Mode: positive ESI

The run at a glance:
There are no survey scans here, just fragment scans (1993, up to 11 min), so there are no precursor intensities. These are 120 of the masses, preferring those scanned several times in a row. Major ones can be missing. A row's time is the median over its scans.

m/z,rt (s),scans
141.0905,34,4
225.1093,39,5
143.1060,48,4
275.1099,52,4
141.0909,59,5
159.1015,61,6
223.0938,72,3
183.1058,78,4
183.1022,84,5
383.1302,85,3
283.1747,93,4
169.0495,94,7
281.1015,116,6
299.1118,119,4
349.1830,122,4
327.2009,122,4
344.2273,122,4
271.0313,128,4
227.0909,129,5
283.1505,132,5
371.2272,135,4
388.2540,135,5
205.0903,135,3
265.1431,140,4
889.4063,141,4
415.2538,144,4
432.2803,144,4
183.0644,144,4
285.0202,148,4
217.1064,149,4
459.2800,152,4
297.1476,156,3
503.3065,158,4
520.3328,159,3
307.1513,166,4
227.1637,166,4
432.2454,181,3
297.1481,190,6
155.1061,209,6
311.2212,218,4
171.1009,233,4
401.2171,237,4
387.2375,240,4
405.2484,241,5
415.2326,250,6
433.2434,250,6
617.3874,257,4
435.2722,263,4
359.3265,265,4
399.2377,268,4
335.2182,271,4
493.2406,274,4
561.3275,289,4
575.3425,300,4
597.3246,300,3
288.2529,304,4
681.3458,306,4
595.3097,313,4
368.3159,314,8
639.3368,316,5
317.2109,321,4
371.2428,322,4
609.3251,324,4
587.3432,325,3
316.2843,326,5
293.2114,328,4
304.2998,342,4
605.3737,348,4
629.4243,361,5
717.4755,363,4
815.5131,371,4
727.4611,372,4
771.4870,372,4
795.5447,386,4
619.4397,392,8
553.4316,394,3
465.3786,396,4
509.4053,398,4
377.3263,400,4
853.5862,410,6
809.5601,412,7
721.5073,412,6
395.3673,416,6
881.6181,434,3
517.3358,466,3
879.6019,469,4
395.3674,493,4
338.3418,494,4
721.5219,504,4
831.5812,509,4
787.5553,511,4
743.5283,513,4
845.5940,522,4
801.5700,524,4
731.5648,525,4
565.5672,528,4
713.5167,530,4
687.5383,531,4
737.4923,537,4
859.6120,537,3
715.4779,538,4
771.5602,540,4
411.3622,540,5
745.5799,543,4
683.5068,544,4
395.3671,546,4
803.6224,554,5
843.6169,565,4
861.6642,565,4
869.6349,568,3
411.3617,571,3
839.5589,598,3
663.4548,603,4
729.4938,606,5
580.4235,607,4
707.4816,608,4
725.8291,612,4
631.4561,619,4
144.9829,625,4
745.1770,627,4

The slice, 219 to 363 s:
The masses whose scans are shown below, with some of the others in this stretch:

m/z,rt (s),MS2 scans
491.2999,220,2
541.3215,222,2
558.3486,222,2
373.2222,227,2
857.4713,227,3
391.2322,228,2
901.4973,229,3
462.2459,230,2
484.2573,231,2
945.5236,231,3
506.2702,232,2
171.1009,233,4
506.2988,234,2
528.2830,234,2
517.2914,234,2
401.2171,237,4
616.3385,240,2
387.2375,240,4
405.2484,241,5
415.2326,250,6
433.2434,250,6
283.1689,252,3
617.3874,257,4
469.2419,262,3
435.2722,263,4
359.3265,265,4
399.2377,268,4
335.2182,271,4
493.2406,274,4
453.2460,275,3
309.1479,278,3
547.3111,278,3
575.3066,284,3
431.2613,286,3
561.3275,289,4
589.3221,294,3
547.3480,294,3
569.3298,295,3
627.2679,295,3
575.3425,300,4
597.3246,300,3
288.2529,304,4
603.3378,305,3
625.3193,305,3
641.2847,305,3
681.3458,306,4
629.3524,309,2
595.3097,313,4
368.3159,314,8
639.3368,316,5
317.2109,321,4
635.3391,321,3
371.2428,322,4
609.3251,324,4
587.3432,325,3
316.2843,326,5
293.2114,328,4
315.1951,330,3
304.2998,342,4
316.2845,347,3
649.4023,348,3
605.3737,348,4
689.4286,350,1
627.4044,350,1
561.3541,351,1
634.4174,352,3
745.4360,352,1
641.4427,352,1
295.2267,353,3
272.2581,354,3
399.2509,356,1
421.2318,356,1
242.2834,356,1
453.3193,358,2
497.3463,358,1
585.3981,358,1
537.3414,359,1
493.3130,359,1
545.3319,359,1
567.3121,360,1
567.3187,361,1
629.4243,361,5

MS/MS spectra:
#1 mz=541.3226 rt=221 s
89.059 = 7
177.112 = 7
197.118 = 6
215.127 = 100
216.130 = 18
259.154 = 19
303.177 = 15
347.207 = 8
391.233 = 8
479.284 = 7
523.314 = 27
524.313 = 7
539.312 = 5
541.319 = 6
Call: Ion formula probably C25H49O12+. This scan alone may not settle the call. (p = 0.69).
Possible structures for C25H48O12 [M+H]+ (probability): O=C(O)CCCCCCCC(=O)OCCOCCOCCOCCOCCOCCOCCOCCO (in silico): 0.11; none of these: 0.89
Fragment ions: 479.284 C23H43O10+; 391.233 C19H35O8+; 347.207 C17H31O7+; 215.127 C11H19O4+; 177.112 C8H17O4+; 89.059 C4H9O2+

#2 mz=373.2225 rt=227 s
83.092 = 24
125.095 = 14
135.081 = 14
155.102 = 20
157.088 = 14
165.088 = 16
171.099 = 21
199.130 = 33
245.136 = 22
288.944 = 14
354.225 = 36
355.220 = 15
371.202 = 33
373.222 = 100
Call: Ion formula probably C19H33O7+. This scan alone may not settle the call. Much of the strong signal is not assigned to this ion.

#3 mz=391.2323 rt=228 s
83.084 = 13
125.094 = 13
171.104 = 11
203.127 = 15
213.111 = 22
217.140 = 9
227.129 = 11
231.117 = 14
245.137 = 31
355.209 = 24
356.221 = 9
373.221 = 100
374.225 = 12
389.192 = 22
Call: Ion formula probably C19H35O8+. This scan alone may not settle the call. (p = 0.75).
Possible structures for C19H34O8 [M+H]+ (probability): CCC(CC(C)C(=O)OCC(O)COC(=O)CCCCCCO)C(=O)OC: 0.13; none of these: 0.87
Fragment ions: 373.221 C19H33O7+; 355.209 C19H31O6+; 245.137 C12H21O5+; 213.111 C11H17O4+; 203.127 C10H19O4+; 83.084 C6H11+

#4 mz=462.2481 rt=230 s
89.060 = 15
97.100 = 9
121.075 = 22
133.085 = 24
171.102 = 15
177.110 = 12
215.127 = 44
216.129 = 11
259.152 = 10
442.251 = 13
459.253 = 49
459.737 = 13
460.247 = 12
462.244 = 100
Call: Low-mass fragments fit 97.100 C7H13+, 89.060 C4H9O2+. No confident formula. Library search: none.

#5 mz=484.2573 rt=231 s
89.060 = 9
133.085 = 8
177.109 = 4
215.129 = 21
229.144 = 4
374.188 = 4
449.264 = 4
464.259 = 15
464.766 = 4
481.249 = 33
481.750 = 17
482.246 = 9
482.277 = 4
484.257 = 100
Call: Low-mass fragments fit 89.060 C4H9O2+. No confident formula. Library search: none.

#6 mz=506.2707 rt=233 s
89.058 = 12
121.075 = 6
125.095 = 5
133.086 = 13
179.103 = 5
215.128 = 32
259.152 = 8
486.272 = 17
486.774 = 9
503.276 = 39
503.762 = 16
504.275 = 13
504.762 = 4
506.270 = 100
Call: Ion formula probably C25H41NNaO8+. Another ion of the same compound would help confirm this.

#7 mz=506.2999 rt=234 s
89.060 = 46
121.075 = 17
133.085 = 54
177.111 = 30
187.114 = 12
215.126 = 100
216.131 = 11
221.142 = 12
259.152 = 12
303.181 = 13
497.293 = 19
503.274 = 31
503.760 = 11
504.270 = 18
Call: Low-mass fragments fit 89.060 C4H9O2+. No confident formula. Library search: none.

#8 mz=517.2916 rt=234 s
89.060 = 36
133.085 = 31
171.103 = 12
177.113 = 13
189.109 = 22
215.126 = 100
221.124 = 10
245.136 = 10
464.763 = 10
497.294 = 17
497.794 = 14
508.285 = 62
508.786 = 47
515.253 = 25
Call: Low-mass fragments fit 133.085 C6H13O3+, 89.060 C4H9O2+. No confident formula. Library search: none.

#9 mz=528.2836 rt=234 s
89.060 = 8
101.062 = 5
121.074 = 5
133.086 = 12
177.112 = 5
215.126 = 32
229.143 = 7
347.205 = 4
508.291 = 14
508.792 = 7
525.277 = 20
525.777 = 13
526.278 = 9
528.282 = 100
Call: Low-mass fragments fit 133.086 C6H13O3+, 89.060 C4H9O2+. No confident formula. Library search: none.

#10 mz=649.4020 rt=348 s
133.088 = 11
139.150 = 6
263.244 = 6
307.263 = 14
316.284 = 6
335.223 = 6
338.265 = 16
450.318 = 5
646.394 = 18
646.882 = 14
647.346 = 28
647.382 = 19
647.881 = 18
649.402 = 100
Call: No confident formula. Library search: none.

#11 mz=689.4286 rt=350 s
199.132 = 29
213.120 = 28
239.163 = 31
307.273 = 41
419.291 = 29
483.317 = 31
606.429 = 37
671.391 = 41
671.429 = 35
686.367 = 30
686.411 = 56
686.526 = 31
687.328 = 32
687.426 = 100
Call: Ion formula probably C39H61O10+. This scan alone may not settle the call. Much of the strong signal is not assigned to this ion.

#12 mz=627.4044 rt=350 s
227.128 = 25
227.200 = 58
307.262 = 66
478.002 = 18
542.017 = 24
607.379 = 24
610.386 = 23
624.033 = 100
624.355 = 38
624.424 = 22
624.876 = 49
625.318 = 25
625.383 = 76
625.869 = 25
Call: No confident formula. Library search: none.

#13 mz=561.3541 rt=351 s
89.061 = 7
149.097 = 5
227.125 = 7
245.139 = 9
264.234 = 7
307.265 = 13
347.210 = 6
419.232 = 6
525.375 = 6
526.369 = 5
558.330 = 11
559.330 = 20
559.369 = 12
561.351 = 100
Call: Precursor loses HCl to 525.375. No confident formula. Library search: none.

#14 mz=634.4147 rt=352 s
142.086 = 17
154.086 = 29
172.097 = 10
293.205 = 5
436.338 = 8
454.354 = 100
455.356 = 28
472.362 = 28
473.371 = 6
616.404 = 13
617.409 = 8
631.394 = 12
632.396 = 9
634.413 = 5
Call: Precursor loses H2O to 616.404, C6H10O5 to 472.362. Low-mass fragments fit 172.097 C8H14NO3+, 154.086 C8H12NO2+, 142.086 C7H12NO2+. No confident formula. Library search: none.

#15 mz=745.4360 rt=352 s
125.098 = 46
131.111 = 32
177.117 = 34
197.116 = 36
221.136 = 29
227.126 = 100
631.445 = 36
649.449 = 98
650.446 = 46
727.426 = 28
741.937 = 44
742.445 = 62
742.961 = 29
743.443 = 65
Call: Ion formula probably C38H65O14+.

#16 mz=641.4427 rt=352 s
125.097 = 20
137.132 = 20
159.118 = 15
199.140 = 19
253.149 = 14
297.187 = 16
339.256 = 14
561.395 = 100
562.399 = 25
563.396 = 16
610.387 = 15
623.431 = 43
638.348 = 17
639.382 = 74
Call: Precursor loses H2O to 623.431. Low-mass fragments fit 137.132 C10H17+. No confident formula. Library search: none.

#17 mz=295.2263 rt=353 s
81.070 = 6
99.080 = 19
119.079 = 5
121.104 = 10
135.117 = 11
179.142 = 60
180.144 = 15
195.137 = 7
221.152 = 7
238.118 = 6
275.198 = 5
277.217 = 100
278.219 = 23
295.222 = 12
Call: Composition C18H31O3+; not identified further. This scan alone may not settle the call.

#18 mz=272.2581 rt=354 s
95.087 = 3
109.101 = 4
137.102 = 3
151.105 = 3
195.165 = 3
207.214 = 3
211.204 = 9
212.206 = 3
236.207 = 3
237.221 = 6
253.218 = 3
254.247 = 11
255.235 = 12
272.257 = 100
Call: Composition C16H34NO2+; not identified further.

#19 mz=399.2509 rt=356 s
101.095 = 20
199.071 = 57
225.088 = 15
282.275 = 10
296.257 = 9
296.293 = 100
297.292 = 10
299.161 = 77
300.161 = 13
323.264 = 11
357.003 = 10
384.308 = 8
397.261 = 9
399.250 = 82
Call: Composition C18H40O7P+; not identified further.

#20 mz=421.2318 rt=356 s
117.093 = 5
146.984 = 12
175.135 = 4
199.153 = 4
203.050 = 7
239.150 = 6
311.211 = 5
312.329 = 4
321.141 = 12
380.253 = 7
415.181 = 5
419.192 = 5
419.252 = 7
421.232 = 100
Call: Ion formula probably C18H39NaO7P+.

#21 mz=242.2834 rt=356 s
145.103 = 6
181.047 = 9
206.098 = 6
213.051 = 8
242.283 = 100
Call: Ion formula probably C16H36N+.

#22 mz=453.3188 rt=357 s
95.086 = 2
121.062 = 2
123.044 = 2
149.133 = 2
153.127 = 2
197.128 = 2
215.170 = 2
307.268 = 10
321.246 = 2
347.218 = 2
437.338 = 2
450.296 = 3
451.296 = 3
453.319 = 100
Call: Ion formula probably C24H46NaO6+.

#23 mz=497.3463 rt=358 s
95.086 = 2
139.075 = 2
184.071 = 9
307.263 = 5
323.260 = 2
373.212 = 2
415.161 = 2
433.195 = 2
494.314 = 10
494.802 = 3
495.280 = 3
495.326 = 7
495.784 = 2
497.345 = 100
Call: No confident formula. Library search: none.

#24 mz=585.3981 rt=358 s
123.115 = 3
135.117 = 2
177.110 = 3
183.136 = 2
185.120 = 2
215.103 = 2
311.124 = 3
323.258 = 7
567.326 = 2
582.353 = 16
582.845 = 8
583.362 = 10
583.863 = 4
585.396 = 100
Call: Low-mass fragments fit 135.117 C10H15+. No confident formula. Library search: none.

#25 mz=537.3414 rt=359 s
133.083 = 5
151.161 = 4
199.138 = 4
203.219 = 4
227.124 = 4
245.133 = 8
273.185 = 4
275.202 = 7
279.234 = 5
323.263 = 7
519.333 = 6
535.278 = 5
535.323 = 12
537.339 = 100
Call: Ion formula probably C30H49O8+. This scan alone may not settle the call.

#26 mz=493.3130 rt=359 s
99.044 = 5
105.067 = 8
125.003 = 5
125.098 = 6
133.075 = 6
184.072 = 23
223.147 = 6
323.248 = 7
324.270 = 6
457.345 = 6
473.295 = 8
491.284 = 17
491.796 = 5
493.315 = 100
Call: Low-mass fragments fit 99.044 C5H7O2+. No confident formula. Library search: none.

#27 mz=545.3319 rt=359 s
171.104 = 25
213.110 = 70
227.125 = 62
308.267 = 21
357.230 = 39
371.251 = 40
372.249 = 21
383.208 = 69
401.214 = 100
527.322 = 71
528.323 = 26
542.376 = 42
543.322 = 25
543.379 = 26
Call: Ion formula probably C28H49O10+.

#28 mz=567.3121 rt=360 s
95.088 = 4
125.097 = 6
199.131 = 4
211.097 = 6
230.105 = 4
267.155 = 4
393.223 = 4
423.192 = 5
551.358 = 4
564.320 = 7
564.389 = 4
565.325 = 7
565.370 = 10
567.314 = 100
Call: Ion formula probably C28H48NaO10+. Another ion of the same compound would help confirm this.

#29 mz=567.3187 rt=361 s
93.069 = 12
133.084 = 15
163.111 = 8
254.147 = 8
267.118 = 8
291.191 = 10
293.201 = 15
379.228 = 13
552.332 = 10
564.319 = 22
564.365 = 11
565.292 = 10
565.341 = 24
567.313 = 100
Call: Low-mass fragments fit 93.069 C7H9+. No confident formula. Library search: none.

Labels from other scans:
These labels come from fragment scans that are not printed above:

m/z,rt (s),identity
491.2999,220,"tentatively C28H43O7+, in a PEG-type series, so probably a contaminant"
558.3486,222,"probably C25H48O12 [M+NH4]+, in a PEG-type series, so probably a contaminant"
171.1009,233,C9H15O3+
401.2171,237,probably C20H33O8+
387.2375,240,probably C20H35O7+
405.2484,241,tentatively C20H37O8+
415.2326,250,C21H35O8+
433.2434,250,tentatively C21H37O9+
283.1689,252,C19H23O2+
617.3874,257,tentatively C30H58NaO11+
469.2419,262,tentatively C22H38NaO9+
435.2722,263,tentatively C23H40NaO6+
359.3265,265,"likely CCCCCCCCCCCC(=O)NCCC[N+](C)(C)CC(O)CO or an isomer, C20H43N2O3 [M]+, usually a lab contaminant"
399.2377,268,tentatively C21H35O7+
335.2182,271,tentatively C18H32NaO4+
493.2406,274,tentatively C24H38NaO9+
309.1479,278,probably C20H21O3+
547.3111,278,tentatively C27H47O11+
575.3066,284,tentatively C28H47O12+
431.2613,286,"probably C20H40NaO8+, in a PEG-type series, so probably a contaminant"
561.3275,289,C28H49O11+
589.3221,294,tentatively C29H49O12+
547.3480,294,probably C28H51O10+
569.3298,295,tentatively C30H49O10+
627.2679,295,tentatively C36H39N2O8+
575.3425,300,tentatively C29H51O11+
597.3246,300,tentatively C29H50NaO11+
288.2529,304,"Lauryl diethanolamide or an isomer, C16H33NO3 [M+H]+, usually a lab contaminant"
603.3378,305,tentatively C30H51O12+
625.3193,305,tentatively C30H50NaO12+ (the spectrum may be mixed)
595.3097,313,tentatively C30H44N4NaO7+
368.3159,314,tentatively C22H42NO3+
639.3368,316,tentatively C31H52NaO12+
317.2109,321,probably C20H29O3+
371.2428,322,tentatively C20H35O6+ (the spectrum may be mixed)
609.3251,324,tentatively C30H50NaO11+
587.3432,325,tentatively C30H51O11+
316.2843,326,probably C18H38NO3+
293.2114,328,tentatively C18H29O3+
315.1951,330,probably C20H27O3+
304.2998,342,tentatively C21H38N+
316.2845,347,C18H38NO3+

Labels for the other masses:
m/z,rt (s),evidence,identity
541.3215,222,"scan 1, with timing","probably [M+H]+ of the molecule that gives 558.3486 (C25H48O12), in a PEG-type series, so probably a contaminant"
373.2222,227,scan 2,tentatively C19H33O7+ (the spectrum may be mixed)
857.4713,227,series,"probably an ethoxylated polymer, in a series 44.026 Da apart in neutral mass"
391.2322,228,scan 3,tentatively C19H35O8+
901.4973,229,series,"probably an ethoxylated polymer, in a series 44.026 Da apart in neutral mass"
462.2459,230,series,"probably an ethoxylated polymer, in a series 44.026 Da apart in neutral mass"
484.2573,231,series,"probably an ethoxylated polymer, in a series 44.026 Da apart in neutral mass"
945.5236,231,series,"probably an ethoxylated polymer, in a series 44.026 Da apart in neutral mass"
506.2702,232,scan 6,"tentatively C25H41NNaO8+, in a PEG-type series, so probably a contaminant"
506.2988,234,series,"probably an ethoxylated polymer, in a series 44.026 Da apart in neutral mass"
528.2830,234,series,"probably an ethoxylated polymer, in a series 44.026 Da apart in neutral mass"
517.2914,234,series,"probably an ethoxylated polymer, in a series 44.026 Da apart in neutral mass"
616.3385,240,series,"probably an ethoxylated polymer, in a series 44.026 Da apart in neutral mass"
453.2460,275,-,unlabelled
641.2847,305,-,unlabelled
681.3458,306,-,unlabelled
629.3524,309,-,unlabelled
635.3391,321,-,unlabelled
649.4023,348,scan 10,unlabelled
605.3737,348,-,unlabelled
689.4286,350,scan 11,tentatively C39H61O10+ (the spectrum may be mixed)
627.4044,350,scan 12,unlabelled
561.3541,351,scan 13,unlabelled
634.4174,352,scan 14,unlabelled
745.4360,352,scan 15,tentatively C38H65O14+
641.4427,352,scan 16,unlabelled
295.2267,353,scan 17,probably C18H31O3+
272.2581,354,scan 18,probably C16H34NO2+
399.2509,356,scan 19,probably C18H40O7P+
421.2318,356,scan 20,tentatively C18H39NaO7P+
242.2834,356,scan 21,tentatively C16H36N+
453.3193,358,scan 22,"tentatively C24H46NaO6+, in a PEG-type series, so probably a contaminant"
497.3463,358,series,"probably an ethoxylated polymer, in a series 44.026 Da apart in neutral mass"
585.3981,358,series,"probably an ethoxylated polymer, in a series 44.026 Da apart in neutral mass"
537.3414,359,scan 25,tentatively C30H49O8+
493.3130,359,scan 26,unlabelled
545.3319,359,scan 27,tentatively C28H49O10+
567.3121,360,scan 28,tentatively C28H48NaO10+
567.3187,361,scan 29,unlabelled
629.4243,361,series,"probably an ethoxylated polymer, in a series 44.026 Da apart in neutral mass"

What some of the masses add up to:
- At 222 s, 2 masses probably come from one molecule, C25H48O12, in a PEG-type series, so probably a contaminant: 558.3486 [M+NH4]+ and 541.3215 [M+H]+.